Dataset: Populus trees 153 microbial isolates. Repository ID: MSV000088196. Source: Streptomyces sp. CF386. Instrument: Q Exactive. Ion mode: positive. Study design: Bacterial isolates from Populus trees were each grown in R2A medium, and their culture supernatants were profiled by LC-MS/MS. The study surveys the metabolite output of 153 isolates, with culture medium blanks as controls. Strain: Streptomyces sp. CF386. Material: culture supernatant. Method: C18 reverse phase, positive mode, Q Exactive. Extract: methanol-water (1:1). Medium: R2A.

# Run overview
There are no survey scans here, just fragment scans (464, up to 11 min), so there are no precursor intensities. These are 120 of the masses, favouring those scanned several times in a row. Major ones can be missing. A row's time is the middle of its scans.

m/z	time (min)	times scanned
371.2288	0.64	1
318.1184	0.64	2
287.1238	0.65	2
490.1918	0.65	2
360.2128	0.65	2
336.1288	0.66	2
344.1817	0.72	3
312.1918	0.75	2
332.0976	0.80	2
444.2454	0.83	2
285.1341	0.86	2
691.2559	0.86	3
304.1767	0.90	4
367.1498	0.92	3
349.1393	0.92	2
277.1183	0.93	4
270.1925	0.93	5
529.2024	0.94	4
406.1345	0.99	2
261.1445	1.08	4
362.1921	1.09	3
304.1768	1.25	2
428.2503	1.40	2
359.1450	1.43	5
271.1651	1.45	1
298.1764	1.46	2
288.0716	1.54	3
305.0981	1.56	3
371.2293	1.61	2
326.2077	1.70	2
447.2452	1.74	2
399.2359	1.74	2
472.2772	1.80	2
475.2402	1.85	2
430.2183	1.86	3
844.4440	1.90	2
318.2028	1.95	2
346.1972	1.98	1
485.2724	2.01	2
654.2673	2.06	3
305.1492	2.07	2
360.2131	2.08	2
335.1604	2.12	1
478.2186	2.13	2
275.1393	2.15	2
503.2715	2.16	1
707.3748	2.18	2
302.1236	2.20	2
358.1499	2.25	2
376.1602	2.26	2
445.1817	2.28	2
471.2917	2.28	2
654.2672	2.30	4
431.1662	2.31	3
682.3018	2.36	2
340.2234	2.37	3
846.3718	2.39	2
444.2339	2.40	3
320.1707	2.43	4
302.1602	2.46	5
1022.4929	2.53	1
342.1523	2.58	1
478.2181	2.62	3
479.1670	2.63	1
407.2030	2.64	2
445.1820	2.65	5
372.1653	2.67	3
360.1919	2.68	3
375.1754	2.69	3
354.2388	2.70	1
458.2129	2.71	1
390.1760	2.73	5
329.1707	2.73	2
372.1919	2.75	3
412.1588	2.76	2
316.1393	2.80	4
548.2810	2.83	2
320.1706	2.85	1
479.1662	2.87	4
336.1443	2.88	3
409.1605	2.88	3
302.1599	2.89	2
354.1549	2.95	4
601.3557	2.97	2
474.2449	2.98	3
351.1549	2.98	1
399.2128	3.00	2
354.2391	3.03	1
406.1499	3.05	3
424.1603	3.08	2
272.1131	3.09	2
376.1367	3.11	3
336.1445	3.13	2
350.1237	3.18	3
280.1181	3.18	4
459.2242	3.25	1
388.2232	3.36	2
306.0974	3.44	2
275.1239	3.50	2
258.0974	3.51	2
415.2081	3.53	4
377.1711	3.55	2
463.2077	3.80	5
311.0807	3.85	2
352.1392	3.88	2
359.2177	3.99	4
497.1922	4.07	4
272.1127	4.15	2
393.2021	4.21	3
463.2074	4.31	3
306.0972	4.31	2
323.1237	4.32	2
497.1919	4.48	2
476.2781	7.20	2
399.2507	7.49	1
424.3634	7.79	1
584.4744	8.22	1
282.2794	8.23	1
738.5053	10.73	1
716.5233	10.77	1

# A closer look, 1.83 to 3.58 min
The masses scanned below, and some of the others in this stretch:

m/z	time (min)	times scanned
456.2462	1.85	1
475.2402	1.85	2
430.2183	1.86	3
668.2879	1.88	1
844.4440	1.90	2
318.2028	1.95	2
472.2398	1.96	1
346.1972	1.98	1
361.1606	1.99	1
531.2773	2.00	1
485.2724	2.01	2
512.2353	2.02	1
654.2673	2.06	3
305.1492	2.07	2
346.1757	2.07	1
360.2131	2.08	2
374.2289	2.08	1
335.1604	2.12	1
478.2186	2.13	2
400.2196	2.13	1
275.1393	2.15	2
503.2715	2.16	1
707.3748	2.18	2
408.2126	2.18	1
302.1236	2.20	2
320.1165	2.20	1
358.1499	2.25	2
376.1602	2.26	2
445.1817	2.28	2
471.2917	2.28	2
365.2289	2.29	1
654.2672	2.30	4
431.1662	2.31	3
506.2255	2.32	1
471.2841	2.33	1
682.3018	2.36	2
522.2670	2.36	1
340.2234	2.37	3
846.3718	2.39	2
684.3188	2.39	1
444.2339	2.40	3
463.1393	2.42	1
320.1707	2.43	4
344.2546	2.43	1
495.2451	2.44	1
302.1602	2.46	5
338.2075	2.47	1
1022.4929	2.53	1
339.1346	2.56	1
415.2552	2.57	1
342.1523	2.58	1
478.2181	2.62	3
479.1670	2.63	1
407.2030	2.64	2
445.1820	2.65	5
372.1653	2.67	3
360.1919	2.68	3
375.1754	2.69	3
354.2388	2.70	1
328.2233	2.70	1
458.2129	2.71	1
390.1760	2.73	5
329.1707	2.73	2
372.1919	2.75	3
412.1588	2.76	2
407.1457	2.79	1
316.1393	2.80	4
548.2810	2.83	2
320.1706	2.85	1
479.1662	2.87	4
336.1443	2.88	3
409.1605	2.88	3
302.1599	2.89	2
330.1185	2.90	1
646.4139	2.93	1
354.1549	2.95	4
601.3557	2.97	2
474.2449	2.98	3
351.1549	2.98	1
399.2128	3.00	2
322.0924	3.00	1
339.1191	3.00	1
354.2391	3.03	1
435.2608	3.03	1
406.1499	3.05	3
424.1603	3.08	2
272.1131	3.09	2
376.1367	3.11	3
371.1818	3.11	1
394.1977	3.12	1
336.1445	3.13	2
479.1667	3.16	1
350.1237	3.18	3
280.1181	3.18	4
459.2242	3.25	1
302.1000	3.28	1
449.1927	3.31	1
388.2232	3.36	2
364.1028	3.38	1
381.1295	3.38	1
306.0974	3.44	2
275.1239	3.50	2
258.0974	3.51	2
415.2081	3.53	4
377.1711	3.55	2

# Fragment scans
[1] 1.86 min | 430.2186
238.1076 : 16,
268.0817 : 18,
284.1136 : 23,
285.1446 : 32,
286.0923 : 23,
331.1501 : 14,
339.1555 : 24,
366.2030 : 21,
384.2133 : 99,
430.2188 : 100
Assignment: C19H32N3O8+; most likely C19H31N3O8 as [M+H]+. No structure assigned. Likely class: Carboxylic acids and derivatives.
Peak formulas, by exact mass:
- 430.2188 = C19H32N3O8+ (precursor)
- 384.2133 = C18H30N3O6+ (CH2O2 lost)
- 366.2030 = C18H28N3O5+ (CH2O2 + H2O lost)
- 339.1555 = C16H23N2O6+ (C3H9NO2 lost)
- 331.1501 = C14H23N2O7+ (C5H9NO lost)
- 286.0923 = C12H16NO7+ (C7H16N2O lost)
- 285.1446 = C13H21N2O5+ (C6H11NO3 lost)
- 284.1136 = C13H18NO6+ (C6H14N2O2 lost)
- 268.0817 = C12H14NO6+ (C7H18N2O2 lost)
- 238.1076 = C12H16NO4+ (C7H16N2O4 lost)

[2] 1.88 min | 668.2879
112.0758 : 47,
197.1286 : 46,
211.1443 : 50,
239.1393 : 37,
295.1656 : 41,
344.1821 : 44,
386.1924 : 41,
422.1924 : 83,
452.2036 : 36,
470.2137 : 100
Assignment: Neutral losses: C12H20O10 to 344.1821. Fragments with one fitting formula: 112.0758 C6H10NO+.

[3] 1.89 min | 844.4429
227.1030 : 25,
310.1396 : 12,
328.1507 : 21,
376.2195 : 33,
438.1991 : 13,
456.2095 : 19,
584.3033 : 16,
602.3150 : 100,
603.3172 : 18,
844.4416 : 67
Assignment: Ion formula probably C36H62N9O14+.
Peak formulas, by exact mass:
- 844.4416 = C36H62N9O14+ (precursor)
- 310.1396 = C14H20N3O5+
- 227.1030 = C10H15N2O4+

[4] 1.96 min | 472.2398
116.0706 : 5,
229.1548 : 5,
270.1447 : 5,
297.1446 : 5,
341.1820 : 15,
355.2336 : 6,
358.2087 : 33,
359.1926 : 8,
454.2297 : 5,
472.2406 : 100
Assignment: Ion formula probably C20H34N5O8+.
Peak formulas, by exact mass:
- 472.2406 = C20H34N5O8+ (precursor)
- 454.2297 = C20H32N5O7+ (H2O lost)
- 359.1926 = C15H27N4O6+ (C5H7NO2 lost)
- 358.2087 = C15H28N5O5+ (C5H6O3 lost)
- 355.2336 = C17H31N4O4+ (C3H3NO4 lost)
- 341.1820 = C15H25N4O5+ (C5H9NO3 lost)
- 297.1446 = C14H21N2O5+ (C6H13N3O3 lost)
- 270.1447 = C12H20N3O4+
- 229.1548 = C11H21N2O3+
- 116.0706 = C5H10NO2+

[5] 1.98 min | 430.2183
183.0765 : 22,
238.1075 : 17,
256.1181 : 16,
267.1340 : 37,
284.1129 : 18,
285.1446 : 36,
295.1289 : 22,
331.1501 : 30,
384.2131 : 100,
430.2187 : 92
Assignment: C19H32N3O8+; most likely C19H31N3O8 as [M+H]+. No structure assigned. Likely class: Carboxylic acids and derivatives.
Peak formulas, by exact mass:
- 430.2187 = C19H32N3O8+ (precursor)
- 384.2131 = C18H30N3O6+ (CH2O2 lost)
- 331.1501 = C14H23N2O7+ (C5H9NO lost)
- 295.1289 = C14H19N2O5+ (C5H13NO3 lost)
- 285.1446 = C13H21N2O5+ (C6H11NO3 lost)
- 284.1129 = C13H18NO6+ (C6H14N2O2 lost)
- 267.1340 = C13H19N2O4+ (C6H13NO4 lost)
- 256.1181 = C12H18NO5+ (C7H14N2O3 lost)
- 238.1075 = C12H16NO4+ (C7H16N2O4 lost)
- 183.0765 = C8H11N2O3+

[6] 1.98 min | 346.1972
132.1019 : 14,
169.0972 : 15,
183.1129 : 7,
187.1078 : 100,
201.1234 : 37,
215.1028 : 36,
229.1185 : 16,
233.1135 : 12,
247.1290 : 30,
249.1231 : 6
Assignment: Tentatively Ile-Asp-Val, CCC(C)C(N)C(=O)NC(CC(=O)O)C(=O)NC(C(=O)O)C(C)C or a related isomer (C15H27N3O6, [M+H]+).
Peak formulas, by exact mass:
- 249.1231 = C13H17N2O3+
- 247.1290 = C10H19N2O5+ (C5H9NO lost)
- 233.1135 = C9H17N2O5+ (C6H11NO lost)
- 229.1185 = C10H17N2O4+ (C5H11NO2 lost)
- 215.1028 = C9H15N2O4+ (C6H13NO2 lost)
- 201.1234 = C9H17N2O3+ (C6H11NO3 lost)
- 187.1078 = C8H15N2O3+ (C7H13NO3 lost)
- 183.1129 = C9H15N2O2+ (C6H13NO4 lost)
- 169.0972 = C8H13N2O2+ (C7H15NO4 lost)
- 132.1019 = C6H14NO2+

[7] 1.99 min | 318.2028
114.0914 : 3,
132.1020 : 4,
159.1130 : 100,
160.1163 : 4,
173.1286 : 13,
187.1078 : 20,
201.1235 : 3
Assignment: C14H28N3O5+; most likely C14H27N3O5 as [M+H]+. No structure assigned.
Peak formulas, by exact mass:
- 187.1078 = C8H15N2O3+ (C6H13NO2 lost)
- 173.1286 = C8H17N2O2+ (C6H11NO3 lost)
- 159.1130 = C7H15N2O2+ (C7H13NO3 lost)
- 132.1020 = C6H14NO2+ (C8H14N2O3 lost)
Ranked candidates for C14H27N3O5 [M+H]+:
- 0.25 Ser-Val-Leu, CC(C)CC(NC(=O)C(NC(=O)C(N)CO)C(C)C)C(=O)O
- 0.12 Ser-Val-Ile, CCC(C)C(NC(=O)C(NC(=O)C(N)CO)C(C)C)C(=O)O
- 0.63 other

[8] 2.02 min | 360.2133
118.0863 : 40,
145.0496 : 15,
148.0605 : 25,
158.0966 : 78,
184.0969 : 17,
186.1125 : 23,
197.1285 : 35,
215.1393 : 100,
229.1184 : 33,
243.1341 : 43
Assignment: C16H30N3O6+; most likely C16H29N3O6 as [M+H]+. No structure assigned.
Peak formulas, by exact mass:
- 243.1341 = C11H19N2O4+ (C5H11NO2 lost)
- 229.1184 = C10H17N2O4+ (C6H13NO2 lost)
- 215.1393 = C10H19N2O3+ (C6H11NO3 lost)
- 197.1285 = C10H17N2O2+ (C6H13NO4 lost)
- 186.1125 = C9H16NO3+ (C7H14N2O3 lost)
- 184.0969 = C9H14NO3+ (C7H16N2O3 lost)
- 158.0966 = C11H12N+
- 148.0605 = C5H10NO4+
- 145.0496 = C6H9O4+
- 118.0863 = C5H12NO2+

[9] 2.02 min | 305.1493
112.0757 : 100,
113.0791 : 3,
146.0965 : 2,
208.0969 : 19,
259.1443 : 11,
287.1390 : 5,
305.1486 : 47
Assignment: The ion is C16H21N2O4+. Likely class: Carboxylic acids and derivatives. May be an in-source fragment.
Peak formulas, by exact mass:
- 305.1486 = C16H21N2O4+ (precursor)
- 287.1390 = C16H19N2O3+ (H2O lost)
- 259.1443 = C15H19N2O2+ (CH2O2 lost)
- 208.0969 = C11H14NO3+ (C5H7NO lost)
- 112.0757 = C6H10NO+ (C10H11NO3 lost)

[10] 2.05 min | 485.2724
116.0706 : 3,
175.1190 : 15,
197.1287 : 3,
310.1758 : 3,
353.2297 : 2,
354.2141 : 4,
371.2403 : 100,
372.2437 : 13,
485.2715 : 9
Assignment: Ion formula probably C21H37N6O7+.
Peak formulas, by exact mass:
- 485.2715 = C21H37N6O7+ (precursor)
- 371.2403 = C16H31N6O4+ (C5H6O3 lost)
- 175.1190 = C6H15N4O2+

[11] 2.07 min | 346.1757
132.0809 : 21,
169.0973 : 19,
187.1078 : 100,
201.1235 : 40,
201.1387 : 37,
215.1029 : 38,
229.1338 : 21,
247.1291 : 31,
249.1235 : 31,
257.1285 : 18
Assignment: Ion formula probably C18H24N3O4+. This ion alone may not settle the call.
Peak formulas, by exact mass:
- 257.1285 = C15H17N2O2+ (C3H7NO2 lost)
- 249.1235 = C13H17N2O3+ (C5H7NO lost)
- 229.1338 = C14H17N2O+ (C4H7NO3 lost)
- 215.1029 = C9H15N2O4+ (C9H9N lost)
- 201.1387 = C13H17N2+ (C5H7NO4 lost)
- 201.1235 = C9H17N2O3+ (C9H7NO lost)
- 187.1078 = C8H15N2O3+ (C10H9NO lost)
- 169.0973 = C8H13N2O2+ (C10H11NO2 lost)
- 132.0809 = C9H10N+

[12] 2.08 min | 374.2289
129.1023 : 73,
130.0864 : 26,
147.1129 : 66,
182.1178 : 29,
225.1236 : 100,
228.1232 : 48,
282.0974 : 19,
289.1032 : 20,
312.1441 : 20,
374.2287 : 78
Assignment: C17H32N3O6+; most likely C17H31N3O6 as [M+H]+. No structure assigned.
Peak formulas, by exact mass:
- 374.2287 = C17H32N3O6+ (precursor)
- 228.1232 = C11H18NO4+ (C6H14N2O2 lost)
- 225.1236 = C11H17N2O3+ (C6H15NO3 lost)
- 182.1178 = C10H16NO2+ (C7H16N2O4 lost)
- 147.1129 = C6H15N2O2+
- 130.0864 = C6H12NO2+
- 129.1023 = C6H13N2O+

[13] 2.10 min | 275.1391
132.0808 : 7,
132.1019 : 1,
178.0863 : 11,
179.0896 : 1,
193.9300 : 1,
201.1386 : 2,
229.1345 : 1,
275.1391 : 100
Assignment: C15H19N2O3+; most likely C15H18N2O3 as [M+H]+. No structure assigned.
Peak formulas, by exact mass:
- 275.1391 = C15H19N2O3+ (precursor)
- 229.1345 = C14H17N2O+ (CH2O2 lost)
- 201.1386 = C13H17N2+ (C2H2O3 lost)
- 178.0863 = C10H12NO2+ (C5H7NO lost)
- 132.1019 = C6H14NO2+ (C9H5NO lost)
- 132.0808 = C9H10N+ (C6H9NO3 lost)
Ranked candidates for C15H18N2O3 [M+H]+:
- 0.16 O=C(O)C1Cc2ccccc2CN1C(=O)C1CCCN1
- 0.05 O=C(O)C1c2ccccc2CCN1C(=O)C1CCCN1
- 0.03 O=C(O)C1CCCN1C(=O)C1Cc2ccccc2CN1
- 0.76 other

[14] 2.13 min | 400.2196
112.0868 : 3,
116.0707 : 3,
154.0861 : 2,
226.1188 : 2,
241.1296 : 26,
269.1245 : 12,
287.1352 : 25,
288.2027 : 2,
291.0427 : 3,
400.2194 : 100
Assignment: Ion formula probably C17H30N5O6+. This ion alone may not settle the call.
Peak formulas, by exact mass:
- 400.2194 = C17H30N5O6+ (precursor)
- 288.2027 = C12H26N5O3+ (C5H4O3 lost)
- 287.1352 = C11H19N4O5+ (C6H11NO lost)
- 269.1245 = C11H17N4O4+ (C6H13NO2 lost)
- 241.1296 = C10H17N4O3+ (C7H13NO3 lost)
- 226.1188 = C10H16N3O3+ (C7H14N2O3 lost)
- 154.0861 = C8H12NO2+
- 116.0707 = C5H10NO2+
- 112.0868 = C5H10N3+

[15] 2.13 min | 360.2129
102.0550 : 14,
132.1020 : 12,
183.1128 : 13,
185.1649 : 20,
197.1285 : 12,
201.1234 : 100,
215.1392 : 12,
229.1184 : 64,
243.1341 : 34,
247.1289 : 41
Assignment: C16H30N3O6+; most likely C16H29N3O6 as [M+H]+. No structure assigned.
Peak formulas, by exact mass:
- 247.1289 = C10H19N2O5+ (C6H11NO lost)
- 243.1341 = C11H19N2O4+ (C5H11NO2 lost)
- 229.1184 = C10H17N2O4+ (C6H13NO2 lost)
- 215.1392 = C10H19N2O3+ (C6H11NO3 lost)
- 201.1234 = C9H17N2O3+ (C7H13NO3 lost)
- 197.1285 = C10H17N2O2+ (C6H13NO4 lost)
- 185.1649 = C10H21N2O+ (C6H9NO5 lost)
- 183.1128 = C9H15N2O2+ (C7H15NO4 lost)
- 132.1020 = C6H14NO2+
- 102.0550 = C4H8NO2+

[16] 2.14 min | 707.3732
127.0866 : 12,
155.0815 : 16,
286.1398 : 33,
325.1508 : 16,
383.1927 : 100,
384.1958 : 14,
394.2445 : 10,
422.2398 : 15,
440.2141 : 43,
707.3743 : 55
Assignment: C32H51N8O10+; most likely C32H50N8O10 as [M+H]+. No structure assigned.
Peak formulas, by exact mass:
- 707.3743 = C32H51N8O10+ (precursor)
- 440.2141 = C19H30N5O7+
- 286.1398 = C12H20N3O5+
- 155.0815 = C7H11N2O2+
- 127.0866 = C6H11N2O+

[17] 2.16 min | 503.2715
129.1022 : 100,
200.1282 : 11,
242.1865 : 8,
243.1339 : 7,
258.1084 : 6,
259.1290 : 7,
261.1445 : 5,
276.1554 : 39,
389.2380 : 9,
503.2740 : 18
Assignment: C22H39N4O9+; most likely C22H38N4O9 as [M+H]+. No structure assigned.
Peak formulas, by exact mass:
- 503.2740 = C22H39N4O9+ (precursor)
- 276.1554 = C11H22N3O5+
- 261.1445 = C11H21N2O5+
- 259.1290 = C11H19N2O5+
- 258.1084 = C10H16N3O5+
- 243.1339 = C11H19N2O4+
- 242.1865 = C12H24N3O2+
- 200.1282 = C10H18NO3+
- 129.1022 = C6H13N2O+

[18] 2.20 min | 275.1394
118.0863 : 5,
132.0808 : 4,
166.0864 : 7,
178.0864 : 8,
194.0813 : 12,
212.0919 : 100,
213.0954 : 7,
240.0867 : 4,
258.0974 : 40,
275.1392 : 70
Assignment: Ion formula probably C15H19N2O3+. This scan alone may not settle the call.

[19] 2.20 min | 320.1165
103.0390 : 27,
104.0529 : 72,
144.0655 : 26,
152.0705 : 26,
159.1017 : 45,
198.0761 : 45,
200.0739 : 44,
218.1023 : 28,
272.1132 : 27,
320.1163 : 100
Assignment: Ion formula probably C13H22NO6S+.
Peak formulas, by exact mass:
- 320.1163 = C13H22NO6S+ (precursor)
- 272.1132 = C12H18NO6+ (CH4S lost)
- 218.1023 = C9H16NO5+ (C4H6OS lost)
- 200.0739 = C9H14NO2S+ (C4H8O4 lost)
- 198.0761 = C9H12NO4+ (C4H10O2S lost)
- 159.1017 = C8H15O3+ (C5H7NO3S lost)
- 152.0705 = C8H10NO2+ (C5H12O4S lost)
- 144.0655 = C6H10NO3+ (C7H12O3S lost)
- 104.0529 = C4H10NS+
- 103.0390 = C4H7O3+

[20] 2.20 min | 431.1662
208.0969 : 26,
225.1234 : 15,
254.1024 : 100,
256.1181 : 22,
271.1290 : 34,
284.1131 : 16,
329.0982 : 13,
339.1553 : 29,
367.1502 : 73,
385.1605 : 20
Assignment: C18H27N2O10+; most likely C18H26N2O10 as [M+H]+. No structure assigned.
Peak formulas, by exact mass:
- 385.1605 = C17H25N2O8+ (CH2O2 lost)
- 367.1502 = C17H23N2O7+ (CH2O2 + H2O lost)
- 339.1553 = C16H23N2O6+ (C2H4O4 lost)
- 329.0982 = C13H17N2O8+ (C5H10O2 lost)
- 284.1131 = C13H18NO6+ (C5H9NO4 lost)
- 271.1290 = C12H19N2O5+ (C6H8O5 lost)
- 256.1181 = C12H18NO5+ (C6H9NO5 lost)
- 254.1024 = C12H16NO5+ (C6H11NO5 lost)
- 225.1234 = C11H17N2O3+
- 208.0969 = C11H14NO3+

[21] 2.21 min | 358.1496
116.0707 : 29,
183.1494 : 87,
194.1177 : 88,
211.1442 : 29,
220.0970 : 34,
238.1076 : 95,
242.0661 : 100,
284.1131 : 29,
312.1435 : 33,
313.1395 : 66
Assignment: C16H24NO8+; most likely C16H23NO8 as [M+H]+. No structure assigned.
Peak formulas, by exact mass:
- 312.1435 = C15H22NO6+ (CH2O2 lost)
- 284.1131 = C13H18NO6+ (C3H6O2 lost)
- 242.0661 = C10H12NO6+ (C6H12O2 lost)
- 238.1076 = C12H16NO4+ (C4H8O4 lost)
- 220.0970 = C12H14NO3+ (C4H10O5 lost)
- 194.1177 = C11H16NO2+ (C5H8O6 lost)
- 116.0707 = C5H10NO2+

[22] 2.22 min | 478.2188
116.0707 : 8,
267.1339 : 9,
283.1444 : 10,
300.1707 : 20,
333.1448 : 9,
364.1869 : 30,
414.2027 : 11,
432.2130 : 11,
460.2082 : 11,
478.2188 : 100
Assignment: C23H32N3O8+; most likely C23H31N3O8 as [M+H]+. No structure assigned.
Peak formulas, by exact mass:
- 478.2188 = C23H32N3O8+ (precursor)
- 460.2082 = C23H30N3O7+ (H2O lost)
- 432.2130 = C22H30N3O6+ (CH2O2 lost)
- 414.2027 = C22H28N3O5+ (CH2O2 + H2O lost)
- 364.1869 = C18H26N3O5+ (C5H6O3 lost)
- 333.1448 = C17H21N2O5+ (C6H11NO3 lost)
- 300.1707 = C17H22N3O2+ (C6H10O6 lost)
- 283.1444 = C17H19N2O2+ (C6H13NO6 lost)
- 267.1339 = C13H19N2O4+
- 116.0707 = C5H10NO2+

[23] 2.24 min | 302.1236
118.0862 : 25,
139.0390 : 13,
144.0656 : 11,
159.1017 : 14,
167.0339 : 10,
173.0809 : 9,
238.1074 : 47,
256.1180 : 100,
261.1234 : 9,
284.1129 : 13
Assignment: The ion is C13H20NO7+.
Peak formulas, by exact mass:
- 284.1129 = C13H18NO6+ (H2O lost)
- 256.1180 = C12H18NO5+ (CH2O2 lost)
- 238.1074 = C12H16NO4+ (CH2O2 + H2O lost)
- 173.0809 = C8H13O4+ (C5H7NO3 lost)
- 167.0339 = C8H7O4+ (C5H13NO3 lost)
- 159.1017 = C8H15O3+ (C5H5NO4 lost)
- 144.0656 = C6H10NO3+ (C7H10O4 lost)
- 139.0390 = C7H7O3+ (C6H13NO4 lost)
- 118.0862 = C5H12NO2+ (C8H8O5 lost)

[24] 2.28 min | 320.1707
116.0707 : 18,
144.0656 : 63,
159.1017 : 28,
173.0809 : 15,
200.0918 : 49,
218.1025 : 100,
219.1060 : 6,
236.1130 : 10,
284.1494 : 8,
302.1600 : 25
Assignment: C14H26NO7+; most likely C14H25NO7 as [M+H]+. No structure assigned. Likely class: Carboxylic acids and derivatives.
Peak formulas, by exact mass:
- 302.1600 = C14H24NO6+ (H2O lost)
- 284.1494 = C14H22NO5+ (2 H2O lost)
- 236.1130 = C9H18NO6+ (C5H8O lost)
- 218.1025 = C9H16NO5+ (C5H10O2 lost)
- 200.0918 = C9H14NO4+ (C5H12O3 lost)
- 173.0809 = C8H13O4+ (C6H13NO3 lost)
- 159.1017 = C8H15O3+ (C6H11NO4 lost)
- 144.0656 = C6H10NO3+ (C8H16O4 lost)
- 116.0707 = C5H10NO2+

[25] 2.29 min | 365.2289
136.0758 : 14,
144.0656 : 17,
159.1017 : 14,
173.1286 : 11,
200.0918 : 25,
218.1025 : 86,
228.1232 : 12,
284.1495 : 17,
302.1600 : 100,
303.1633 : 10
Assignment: Fragments with one fitting formula: 173.1286 C8H17N2O2+, 159.1017 C8H15O3+, 144.0656 C6H10NO3+, 136.0758 C8H10NO+. Tentative formulas, best first: C16H33N2O7+ 0.09.

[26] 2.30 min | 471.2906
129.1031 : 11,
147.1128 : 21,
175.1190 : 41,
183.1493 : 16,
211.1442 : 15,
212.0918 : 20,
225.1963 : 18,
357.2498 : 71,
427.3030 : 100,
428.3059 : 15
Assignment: Fragments with one fitting formula: 147.1128 C6H15N2O2+.

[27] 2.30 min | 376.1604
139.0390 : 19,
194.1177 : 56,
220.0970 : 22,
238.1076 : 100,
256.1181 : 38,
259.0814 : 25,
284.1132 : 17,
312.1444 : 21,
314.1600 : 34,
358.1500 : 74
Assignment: The ion is C16H26NO9+.
Peak formulas, by exact mass:
- 358.1500 = C16H24NO8+ (H2O lost)
- 314.1600 = C15H24NO6+ (CH2O3 lost)
- 312.1444 = C15H22NO6+ (CH2O2 + H2O lost)
- 284.1132 = C13H18NO6+ (C3H8O3 lost)
- 259.0814 = C11H15O7+ (C5H11NO2 lost)
- 256.1181 = C12H18NO5+ (C4H8O4 lost)
- 238.1076 = C12H16NO4+ (C4H10O5 lost)
- 194.1177 = C11H16NO2+ (C5H10O7 lost)
- 139.0390 = C7H7O3+

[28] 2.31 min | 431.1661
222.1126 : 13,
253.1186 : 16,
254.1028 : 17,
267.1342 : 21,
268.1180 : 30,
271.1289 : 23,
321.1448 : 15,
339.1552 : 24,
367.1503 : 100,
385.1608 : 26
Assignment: C18H27N2O10+; most likely C18H26N2O10 as [M+H]+. No structure assigned. This scan alone may not settle the call.
Peak formulas, by exact mass:
- 385.1608 = C17H25N2O8+ (CH2O2 lost)
- 367.1503 = C17H23N2O7+ (CH2O2 + H2O lost)
- 339.1552 = C16H23N2O6+ (C2H4O4 lost)
- 321.1448 = C16H21N2O5+ (C2H6O5 lost)
- 271.1289 = C12H19N2O5+ (C6H8O5 lost)
- 268.1180 = C13H18NO5+ (C5H9NO5 lost)
- 267.1342 = C13H19N2O4+ (C5H8O6 lost)
- 254.1028 = C12H16NO5+ (C6H11NO5 lost)
- 253.1186 = C12H17N2O4+ (C6H10O6 lost)
- 222.1126 = C12H16NO3+

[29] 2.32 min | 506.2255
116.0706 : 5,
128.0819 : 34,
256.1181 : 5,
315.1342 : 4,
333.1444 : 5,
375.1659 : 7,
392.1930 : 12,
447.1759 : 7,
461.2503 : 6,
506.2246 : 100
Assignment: Ion formula probably C23H32N5O8+.
Peak formulas, by exact mass:
- 506.2246 = C23H32N5O8+ (precursor)
- 447.1759 = C22H27N2O8+ (CH5N3 lost)
- 392.1930 = C18H26N5O5+ (C5H6O3 lost)
- 375.1659 = C18H23N4O5+ (C5H9NO3 lost)
- 333.1444 = C17H21N2O5+ (C6H11N3O3 lost)
- 315.1342 = C17H19N2O4+ (C6H13N3O4 lost)
- 256.1181 = C12H18NO5+
- 128.0819 = C5H10N3O+
- 116.0706 = C5H10NO2+

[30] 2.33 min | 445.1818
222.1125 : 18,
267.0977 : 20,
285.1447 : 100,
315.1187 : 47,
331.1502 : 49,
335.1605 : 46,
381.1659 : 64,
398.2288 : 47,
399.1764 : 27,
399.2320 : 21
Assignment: C19H29N2O10+; most likely C19H28N2O10 as [M+H]+. No structure assigned.
Peak formulas, by exact mass:
- 399.1764 = C18H27N2O8+ (CH2O2 lost)
- 381.1659 = C18H25N2O7+ (CH2O2 + H2O lost)
- 335.1605 = C17H23N2O5+ (C2H6O5 lost)
- 331.1502 = C14H23N2O7+ (C5H6O3 lost)
- 315.1187 = C13H19N2O7+ (C6H10O3 lost)
- 285.1447 = C13H21N2O5+ (C6H8O5 lost)
- 267.0977 = C12H15N2O5+ (C7H14O5 lost)
- 222.1125 = C12H16NO3+

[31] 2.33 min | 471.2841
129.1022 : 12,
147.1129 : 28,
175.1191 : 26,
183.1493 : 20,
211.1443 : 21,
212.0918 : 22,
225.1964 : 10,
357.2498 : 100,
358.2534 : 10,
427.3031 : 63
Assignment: C22H39N4O7+; most likely C22H38N4O7 as [M+H]+. No structure assigned.
Peak formulas, by exact mass:
- 357.2498 = C17H33N4O4+ (C5H6O3 lost)
- 225.1964 = C13H25N2O+
- 212.0918 = C10H14NO4+
- 211.1443 = C11H19N2O2+
- 183.1493 = C10H19N2O+
- 175.1191 = C6H15N4O2+
- 147.1129 = C6H15N2O2+
- 129.1022 = C6H13N2O+

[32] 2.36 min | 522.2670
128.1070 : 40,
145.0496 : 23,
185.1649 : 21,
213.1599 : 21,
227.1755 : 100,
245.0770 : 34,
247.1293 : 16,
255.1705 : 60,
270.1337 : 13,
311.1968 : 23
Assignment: Fragments with one fitting formula: 145.0496 C6H9O4+, 128.1070 C7H14NO+.

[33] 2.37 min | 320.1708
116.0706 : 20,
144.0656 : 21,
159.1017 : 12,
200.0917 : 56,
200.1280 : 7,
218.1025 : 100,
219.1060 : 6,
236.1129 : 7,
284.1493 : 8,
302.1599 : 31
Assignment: C14H26NO7+; most likely C14H25NO7 as [M+H]+. No structure assigned. Likely class: Carboxylic acids and derivatives.
Peak formulas, by exact mass:
- 302.1599 = C14H24NO6+ (H2O lost)
- 284.1493 = C14H22NO5+ (2 H2O lost)
- 236.1129 = C9H18NO6+ (C5H8O lost)
- 218.1025 = C9H16NO5+ (C5H10O2 lost)
- 200.1280 = C10H18NO3+ (C4H8O4 lost)
- 200.0917 = C9H14NO4+ (C5H12O3 lost)
- 159.1017 = C8H15O3+ (C6H11NO4 lost)
- 144.0656 = C6H10NO3+ (C8H16O4 lost)
- 116.0706 = C5H10NO2+

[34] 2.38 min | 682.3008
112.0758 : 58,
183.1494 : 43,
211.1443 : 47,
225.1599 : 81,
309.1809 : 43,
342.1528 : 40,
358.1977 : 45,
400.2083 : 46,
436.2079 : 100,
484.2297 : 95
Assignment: Fragments with one fitting formula: 112.0758 C6H10NO+. Tentative formulas, best first: C28H48N3O16+ 0.27; C32H48N3O11S+ 0.16.

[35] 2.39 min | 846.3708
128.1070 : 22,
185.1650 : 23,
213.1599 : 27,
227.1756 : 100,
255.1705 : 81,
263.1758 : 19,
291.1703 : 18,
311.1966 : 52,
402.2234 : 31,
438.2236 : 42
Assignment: Fragments with one fitting formula: 128.1070 C7H14NO+.

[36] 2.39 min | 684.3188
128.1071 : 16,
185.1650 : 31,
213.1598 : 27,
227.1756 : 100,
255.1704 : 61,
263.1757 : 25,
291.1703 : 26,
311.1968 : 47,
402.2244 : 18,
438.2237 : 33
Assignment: Tentative formulas, best first: C28H50N3O16+ 0.71. The first would be C28H49N3O16 as [M+H]+. Under C28H50N3O16+: fragments: 402.2244 C18H32N3O7+, 311.1968 C16H27N2O4+, 291.1703 C16H23N2O3+, 263.1757 C15H23N2O2+, 255.1704 C13H23N2O3+, 227.1756 C12H23N2O2+, 213.1598 C11H21N2O2+, 185.1650 C10H21N2O+, 128.1071 C7H14NO+.

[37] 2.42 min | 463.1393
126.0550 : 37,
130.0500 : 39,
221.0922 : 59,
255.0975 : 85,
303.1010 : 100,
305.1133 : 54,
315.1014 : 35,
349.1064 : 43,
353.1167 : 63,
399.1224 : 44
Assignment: Neutral losses: CH2O2 + H2O to 399.1224. Fragments with one fitting formula: 130.0500 C5H8NO3+, 126.0550 C6H8NO2+. Tentative formulas, best first: C18H27N2O10S+ 0.23.

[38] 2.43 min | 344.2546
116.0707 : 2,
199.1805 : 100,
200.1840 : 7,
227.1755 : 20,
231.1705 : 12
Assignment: C17H34N3O4+; most likely C17H33N3O4 as [M+H]+. No structure assigned.
Peak formulas, by exact mass:
- 231.1705 = C11H23N2O3+ (C6H11NO lost)
- 227.1755 = C12H23N2O2+ (C5H11NO2 lost)
- 199.1805 = C11H23N2O+ (C6H11NO3 lost)
Ranked candidates for C17H33N3O4 [M+H]+:
- 0.05 Leu-Leu-Val, CC(C)CC(N)C(=O)NC(CC(C)C)C(=O)NC(C(=O)O)C(C)C
- 0.05 Ile-Ile-Val, CCC(C)C(N)C(=O)NC(C(=O)NC(C(=O)O)C(C)C)C(C)CC
- 0.04 Ile-Leu-Val, CCC(C)C(N)C(=O)NC(CC(C)C)C(=O)NC(C(=O)O)C(C)C
- 0.03 Leu-Ile-Val, CCC(C)C(NC(=O)C(N)CC(C)C)C(=O)NC(C(=O)O)C(C)C
- 0.83 other

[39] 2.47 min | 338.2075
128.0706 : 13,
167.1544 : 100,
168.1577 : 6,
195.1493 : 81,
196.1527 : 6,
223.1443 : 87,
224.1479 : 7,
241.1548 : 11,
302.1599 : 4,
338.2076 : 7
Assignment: C17H28N3O4+; most likely C17H27N3O4 as [M+H]+. No structure assigned. Likely class: Carboxylic acids and derivatives.
Peak formulas, by exact mass:
- 338.2076 = C17H28N3O4+ (precursor)
- 241.1548 = C12H21N2O3+ (C5H7NO lost)
- 223.1443 = C12H19N2O2+ (C5H9NO2 lost)
- 195.1493 = C11H19N2O+ (C6H9NO3 lost)
- 167.1544 = C10H19N2+ (C7H9NO4 lost)
- 128.0706 = C6H10NO2+

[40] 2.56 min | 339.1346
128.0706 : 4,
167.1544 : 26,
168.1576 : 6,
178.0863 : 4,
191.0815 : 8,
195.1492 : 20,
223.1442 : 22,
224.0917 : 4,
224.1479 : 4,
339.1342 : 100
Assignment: Ion formula probably C19H19N2O4+. This scan alone may not settle the call.

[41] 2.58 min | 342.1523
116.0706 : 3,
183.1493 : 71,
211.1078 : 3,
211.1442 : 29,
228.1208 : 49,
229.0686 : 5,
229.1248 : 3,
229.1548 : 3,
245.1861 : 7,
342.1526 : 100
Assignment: The ion is C14H25NNaO7+. This ion alone may not settle the call.

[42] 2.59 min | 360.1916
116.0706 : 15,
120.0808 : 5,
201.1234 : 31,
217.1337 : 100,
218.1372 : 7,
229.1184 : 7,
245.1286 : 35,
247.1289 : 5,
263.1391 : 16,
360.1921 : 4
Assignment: Likely Pro-Phe-Pro, O=C(NC(Cc1ccccc1)C(=O)N1CCCC1C(=O)O)C1CCCN1 or a close isomer (C19H25N3O4, [M+H]+).
Peak formulas, by exact mass:
- 360.1921 = C19H26N3O4+ (precursor)
- 263.1391 = C14H19N2O3+ (C5H7NO lost)
- 245.1286 = C14H17N2O2+ (C5H9NO2 lost)
- 229.1184 = C10H17N2O4+ (C9H9N lost)
- 217.1337 = C13H17N2O+ (C6H9NO3 lost)
- 201.1234 = C9H17N2O3+ (C10H9NO lost)
- 120.0808 = C8H10N+
- 116.0706 = C5H10NO2+

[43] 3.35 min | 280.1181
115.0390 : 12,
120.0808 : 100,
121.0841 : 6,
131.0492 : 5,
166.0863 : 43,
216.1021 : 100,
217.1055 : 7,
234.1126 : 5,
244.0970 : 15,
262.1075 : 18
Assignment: C14H18NO5+; most likely C14H17NO5 as [M+H]+. No structure assigned. Likely class: Carboxylic acids and derivatives.
Peak formulas, by exact mass:
- 262.1075 = C14H16NO4+ (H2O lost)
- 244.0970 = C14H14NO3+ (2 H2O lost)
- 234.1126 = C13H16NO3+ (CH2O2 lost)
- 216.1021 = C13H14NO2+ (CH2O2 + H2O lost)
- 166.0863 = C9H12NO2+ (C5H6O3 lost)
- 131.0492 = C9H7O+ (C5H11NO4 lost)
- 120.0808 = C8H10N+ (C6H8O5 lost)
- 115.0390 = C5H7O3+ (C9H11NO2 lost)
Ranked candidates for C14H17NO5 [M+H]+:
- 0.14 5-[[(1S)-1-carboxy-2-phenylethyl]amino]-5-oxopentanoic acid, O=C(O)CCCC(=O)NC(Cc1ccccc1)C(=O)O
- 0.04 CC(CC(=O)NC(Cc1ccccc1)C(=O)O)C(=O)O (in silico)
- 0.04 CC(CC(=O)O)C(=O)NC(Cc1ccccc1)C(=O)O (in silico)
- 0.78 other

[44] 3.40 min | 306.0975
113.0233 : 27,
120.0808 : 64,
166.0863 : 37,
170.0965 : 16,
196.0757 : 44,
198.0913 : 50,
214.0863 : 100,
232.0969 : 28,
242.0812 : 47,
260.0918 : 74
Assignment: The ion is C15H16NO6+.
Peak formulas, by exact mass:
- 260.0918 = C14H14NO4+ (CH2O2 lost)
- 242.0812 = C14H12NO3+ (CH2O2 + H2O lost)
- 232.0969 = C13H14NO3+ (C2H2O3 lost)
- 214.0863 = C13H12NO2+ (C2H4O4 lost)
- 198.0913 = C13H12NO+ (C2H4O5 lost)
- 196.0757 = C13H10NO+ (C2H6O5 lost)
- 170.0965 = C12H12N+ (C3H4O6 lost)
- 166.0863 = C9H12NO2+ (C6H4O4 lost)
- 120.0808 = C8H10N+ (C7H6O6 lost)
- 113.0233 = C5H5O3+ (C10H11NO3 lost)

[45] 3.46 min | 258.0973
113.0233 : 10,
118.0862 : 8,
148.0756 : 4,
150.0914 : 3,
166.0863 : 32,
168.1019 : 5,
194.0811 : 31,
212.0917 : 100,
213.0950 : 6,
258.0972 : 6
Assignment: The ion is C11H16NO6+.
Peak formulas, by exact mass:
- 258.0972 = C11H16NO6+ (precursor)
- 212.0917 = C10H14NO4+ (CH2O2 lost)
- 194.0811 = C10H12NO3+ (CH2O2 + H2O lost)
- 168.1019 = C9H14NO2+ (C2H2O4 lost)
- 166.0863 = C9H12NO2+ (C2H4O4 lost)
- 118.0862 = C5H12NO2+ (C6H4O4 lost)
- 113.0233 = C5H5O3+ (C6H11NO3 lost)

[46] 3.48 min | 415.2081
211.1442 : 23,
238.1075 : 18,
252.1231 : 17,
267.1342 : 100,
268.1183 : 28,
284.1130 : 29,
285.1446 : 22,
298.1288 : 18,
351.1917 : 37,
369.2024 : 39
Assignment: C19H31N2O8+; most likely C19H30N2O8 as [M+H]+. No structure assigned.
Peak formulas, by exact mass:
- 369.2024 = C18H29N2O6+ (CH2O2 lost)
- 351.1917 = C18H27N2O5+ (CH2O2 + H2O lost)
- 298.1288 = C14H20NO6+ (C5H11NO2 lost)
- 285.1446 = C13H21N2O5+ (C6H10O3 lost)
- 284.1130 = C13H18NO6+ (C6H13NO2 lost)
- 268.1183 = C13H18NO5+ (C6H13NO3 lost)
- 267.1342 = C13H19N2O4+ (C6H12O4 lost)
- 252.1231 = C13H18NO4+ (C6H13NO4 lost)
- 238.1075 = C12H16NO4+ (C7H15NO4 lost)
- 211.1442 = C11H19N2O2+

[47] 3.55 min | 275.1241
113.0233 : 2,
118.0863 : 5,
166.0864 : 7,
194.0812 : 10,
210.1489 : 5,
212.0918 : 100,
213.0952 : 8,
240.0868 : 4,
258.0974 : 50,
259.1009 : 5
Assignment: C11H19N2O6+; most likely C11H15NO6 as [M+NH4]+. No structure assigned.
Peak formulas, by exact mass:
- 258.0974 = C11H16NO6+ (NH3 lost)
- 212.0918 = C10H14NO4+ (CH5NO2 lost)
- 194.0812 = C10H12NO3+
- 166.0864 = C9H12NO2+ (C2H7NO4 lost)
- 118.0863 = C5H12NO2+ (C6H7NO4 lost)
Ranked candidates for C11H15NO6 [M+NH4]+:
- 0.12 CC(C)C(NC(=O)C(O)=CC=CC(=O)O)C(=O)O (in silico)
- 0.88 other

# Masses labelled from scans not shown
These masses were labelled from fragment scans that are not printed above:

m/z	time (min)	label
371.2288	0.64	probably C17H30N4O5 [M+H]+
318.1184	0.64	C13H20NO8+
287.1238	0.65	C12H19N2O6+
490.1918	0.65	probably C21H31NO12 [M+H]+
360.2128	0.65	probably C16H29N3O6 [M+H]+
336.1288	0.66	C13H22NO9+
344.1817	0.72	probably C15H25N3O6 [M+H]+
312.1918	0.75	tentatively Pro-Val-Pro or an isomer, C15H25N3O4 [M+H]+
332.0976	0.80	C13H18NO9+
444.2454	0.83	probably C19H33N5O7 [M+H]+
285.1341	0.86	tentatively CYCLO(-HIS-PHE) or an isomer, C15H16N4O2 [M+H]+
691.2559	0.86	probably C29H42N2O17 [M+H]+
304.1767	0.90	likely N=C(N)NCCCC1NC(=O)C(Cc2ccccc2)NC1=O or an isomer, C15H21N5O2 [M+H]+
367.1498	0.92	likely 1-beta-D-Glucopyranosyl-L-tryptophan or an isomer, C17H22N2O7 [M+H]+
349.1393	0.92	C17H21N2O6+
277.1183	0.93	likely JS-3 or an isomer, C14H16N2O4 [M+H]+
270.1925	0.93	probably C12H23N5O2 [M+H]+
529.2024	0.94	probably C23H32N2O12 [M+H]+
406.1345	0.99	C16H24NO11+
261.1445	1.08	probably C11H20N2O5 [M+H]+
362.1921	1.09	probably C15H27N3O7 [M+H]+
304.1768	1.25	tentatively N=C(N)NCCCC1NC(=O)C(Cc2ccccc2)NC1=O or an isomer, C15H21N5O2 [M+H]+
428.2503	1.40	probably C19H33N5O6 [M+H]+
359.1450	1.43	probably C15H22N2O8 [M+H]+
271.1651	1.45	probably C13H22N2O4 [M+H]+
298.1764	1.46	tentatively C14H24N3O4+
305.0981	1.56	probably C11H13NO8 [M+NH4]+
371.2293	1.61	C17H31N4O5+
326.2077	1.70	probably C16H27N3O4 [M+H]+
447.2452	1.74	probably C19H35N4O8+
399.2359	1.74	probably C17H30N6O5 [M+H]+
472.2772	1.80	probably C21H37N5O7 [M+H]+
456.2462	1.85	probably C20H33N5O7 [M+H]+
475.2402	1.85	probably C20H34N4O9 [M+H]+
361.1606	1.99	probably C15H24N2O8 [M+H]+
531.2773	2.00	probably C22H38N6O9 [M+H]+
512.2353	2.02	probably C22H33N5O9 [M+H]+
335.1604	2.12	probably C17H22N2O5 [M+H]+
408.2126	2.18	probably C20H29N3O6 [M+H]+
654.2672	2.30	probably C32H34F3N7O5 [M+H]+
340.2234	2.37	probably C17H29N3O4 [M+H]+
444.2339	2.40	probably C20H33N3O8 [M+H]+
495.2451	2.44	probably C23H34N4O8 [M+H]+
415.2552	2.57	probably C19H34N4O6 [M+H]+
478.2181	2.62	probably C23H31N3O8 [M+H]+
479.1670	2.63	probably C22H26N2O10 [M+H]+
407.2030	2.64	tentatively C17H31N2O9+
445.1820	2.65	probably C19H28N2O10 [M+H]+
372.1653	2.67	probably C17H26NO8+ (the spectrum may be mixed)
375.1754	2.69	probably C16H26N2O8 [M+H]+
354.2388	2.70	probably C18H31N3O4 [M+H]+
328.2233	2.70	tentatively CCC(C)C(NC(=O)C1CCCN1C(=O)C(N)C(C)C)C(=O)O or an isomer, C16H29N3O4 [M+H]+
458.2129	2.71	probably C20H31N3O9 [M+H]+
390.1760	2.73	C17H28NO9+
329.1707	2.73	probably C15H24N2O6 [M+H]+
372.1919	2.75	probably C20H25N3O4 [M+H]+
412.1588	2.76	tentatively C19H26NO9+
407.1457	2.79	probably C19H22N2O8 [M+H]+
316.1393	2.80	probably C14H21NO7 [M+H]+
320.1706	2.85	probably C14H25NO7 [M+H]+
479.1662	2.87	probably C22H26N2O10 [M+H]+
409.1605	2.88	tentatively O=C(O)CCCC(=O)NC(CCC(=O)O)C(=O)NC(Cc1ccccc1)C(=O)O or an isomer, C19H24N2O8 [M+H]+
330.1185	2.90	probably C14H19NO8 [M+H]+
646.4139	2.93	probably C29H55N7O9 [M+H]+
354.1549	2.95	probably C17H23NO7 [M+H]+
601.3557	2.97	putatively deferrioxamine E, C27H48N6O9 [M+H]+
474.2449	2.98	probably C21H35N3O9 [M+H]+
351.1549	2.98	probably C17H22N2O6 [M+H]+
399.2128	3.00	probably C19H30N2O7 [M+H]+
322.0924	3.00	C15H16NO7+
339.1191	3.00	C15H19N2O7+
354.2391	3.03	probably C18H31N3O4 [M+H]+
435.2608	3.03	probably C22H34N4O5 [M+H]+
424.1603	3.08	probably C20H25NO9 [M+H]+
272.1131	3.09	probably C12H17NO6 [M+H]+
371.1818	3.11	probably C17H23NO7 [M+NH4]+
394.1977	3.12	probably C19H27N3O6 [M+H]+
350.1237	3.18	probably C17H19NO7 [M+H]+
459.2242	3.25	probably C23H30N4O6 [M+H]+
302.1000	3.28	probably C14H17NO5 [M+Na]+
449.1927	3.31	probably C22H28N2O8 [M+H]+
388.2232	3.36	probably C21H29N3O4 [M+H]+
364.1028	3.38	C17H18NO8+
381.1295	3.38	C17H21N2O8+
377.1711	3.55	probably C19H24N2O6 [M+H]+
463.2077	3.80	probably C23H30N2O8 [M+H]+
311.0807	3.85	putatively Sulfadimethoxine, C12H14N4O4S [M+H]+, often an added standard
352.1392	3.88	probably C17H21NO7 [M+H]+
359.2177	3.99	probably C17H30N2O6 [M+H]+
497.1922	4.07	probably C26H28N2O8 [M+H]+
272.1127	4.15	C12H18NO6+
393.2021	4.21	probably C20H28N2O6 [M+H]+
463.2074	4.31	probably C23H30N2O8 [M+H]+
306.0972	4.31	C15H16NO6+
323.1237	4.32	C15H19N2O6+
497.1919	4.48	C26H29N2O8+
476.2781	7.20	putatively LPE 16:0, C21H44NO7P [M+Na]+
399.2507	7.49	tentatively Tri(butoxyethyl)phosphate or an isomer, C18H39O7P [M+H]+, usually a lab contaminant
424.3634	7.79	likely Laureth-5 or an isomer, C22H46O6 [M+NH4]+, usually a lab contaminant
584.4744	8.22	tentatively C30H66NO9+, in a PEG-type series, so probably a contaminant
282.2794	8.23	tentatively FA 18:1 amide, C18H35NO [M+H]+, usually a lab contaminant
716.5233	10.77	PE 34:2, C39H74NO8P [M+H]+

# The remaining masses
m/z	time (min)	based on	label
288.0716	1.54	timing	probably [M+H]+ of the molecule that gives 305.0981 (C11H13NO8)
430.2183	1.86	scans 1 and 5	probably C19H31N3O8 [M+H]+
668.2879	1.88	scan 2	unknown
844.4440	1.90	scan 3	tentatively C36H62N9O14+
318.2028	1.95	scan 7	probably C14H27N3O5 [M+H]+
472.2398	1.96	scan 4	tentatively C20H34N5O8+
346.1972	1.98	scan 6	tentatively Ile-Asp-Val or an isomer, C15H27N3O6 [M+H]+
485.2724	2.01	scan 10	tentatively C21H37N6O7+
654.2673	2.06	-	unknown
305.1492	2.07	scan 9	C16H21N2O4+
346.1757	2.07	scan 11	tentatively C18H24N3O4+
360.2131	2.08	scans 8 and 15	probably C16H29N3O6 [M+H]+
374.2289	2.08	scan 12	probably C17H31N3O6 [M+H]+
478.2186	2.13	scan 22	probably C23H31N3O8 [M+H]+
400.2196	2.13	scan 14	tentatively C17H30N5O6+
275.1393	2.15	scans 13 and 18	probably C15H18N2O3 [M+H]+
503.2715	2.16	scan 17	probably C22H38N4O9 [M+H]+
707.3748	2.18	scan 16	probably C32H50N8O10 [M+H]+
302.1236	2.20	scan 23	C13H20NO7+
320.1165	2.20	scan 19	tentatively C13H22NO6S+
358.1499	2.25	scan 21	probably C16H23NO8 [M+H]+
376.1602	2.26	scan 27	C16H26NO9+
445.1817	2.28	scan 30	probably C19H28N2O10 [M+H]+
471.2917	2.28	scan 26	unknown
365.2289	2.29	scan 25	unknown
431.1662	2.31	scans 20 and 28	probably C18H26N2O10 [M+H]+
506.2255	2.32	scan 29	tentatively C23H32N5O8+
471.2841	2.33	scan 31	probably C22H38N4O7 [M+H]+
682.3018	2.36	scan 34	unknown
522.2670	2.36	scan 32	unknown
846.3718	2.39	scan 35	unknown
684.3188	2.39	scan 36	unknown
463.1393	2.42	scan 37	unknown
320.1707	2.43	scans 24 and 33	probably C14H25NO7 [M+H]+
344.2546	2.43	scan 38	probably C17H33N3O4 [M+H]+
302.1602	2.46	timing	probably [M+H-H2O]+ of the molecule that gives 320.1707 (C14H25NO7)
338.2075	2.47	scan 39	probably C17H27N3O4 [M+H]+
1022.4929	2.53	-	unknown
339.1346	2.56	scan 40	tentatively C19H19N2O4+
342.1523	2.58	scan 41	probably C14H25NNaO7+
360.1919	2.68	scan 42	likely Pro-Phe-Pro or an isomer, C19H25N3O4 [M+H]+
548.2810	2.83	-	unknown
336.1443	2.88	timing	probably [M+H-H2O]+ of the molecule that gives 354.1549 (C17H23NO7)
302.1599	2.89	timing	probably [M+H-H2O]+ of the molecule that gives 320.1706 (C14H25NO7)
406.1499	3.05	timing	probably [M+H-H2O]+ of the molecule that gives 424.1603 (C20H25NO9)
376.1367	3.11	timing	probably [M+Na]+ of the molecule that gives 371.1818 (C17H23NO7)
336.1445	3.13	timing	probably [M+H-H2O]+ of the molecule that gives 371.1818 (C17H23NO7)
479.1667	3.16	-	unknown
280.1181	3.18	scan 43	probably C14H17NO5 [M+H]+
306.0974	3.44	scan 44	C15H16NO6+
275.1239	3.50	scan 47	probably C11H15NO6 [M+NH4]+
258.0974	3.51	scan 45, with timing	probably [M+H]+ of the molecule that gives 275.1239 (C11H15NO6)
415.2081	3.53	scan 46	probably C19H30N2O8 [M+H]+
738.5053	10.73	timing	probably [M+Na]+ of the molecule that gives 716.5233 (PE 34:2)

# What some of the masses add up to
- At 1.56 min, 2 masses probably come from one molecule, C11H13NO8: 305.0981 [M+NH4]+ and 288.0716 [M+H]+.
- At 2.43 min, 2 masses probably come from one molecule, C14H25NO7: 320.1707 [M+H]+ and 302.1602 [M+H-H2O]+.
- At 2.85 min, 2 masses probably come from one molecule, C14H25NO7: 320.1706 [M+H]+ and 302.1599 [M+H-H2O]+.
- At 2.95 min, 2 masses probably come from one molecule, C17H23NO7: 354.1549 [M+H]+ and 336.1443 [M+H-H2O]+.
- At 3.08 min, 2 masses probably come from one molecule, C20H25NO9: 424.1603 [M+H]+ and 406.1499 [M+H-H2O]+.
- At 3.11 min, 3 masses probably come from one molecule, C17H23NO7: 371.1818 [M+NH4]+, 376.1367 [M+Na]+ and 336.1445 [M+H-H2O]+.
- At 3.50 min, 2 masses probably come from one molecule, C11H15NO6: 275.1239 [M+NH4]+ and 258.0974 [M+H]+.
- At 10.77 min, 2 masses probably come from one molecule, PE 34:2 (C39H74NO8P): 716.5233 [M+H]+ and 738.5053 [M+Na]+.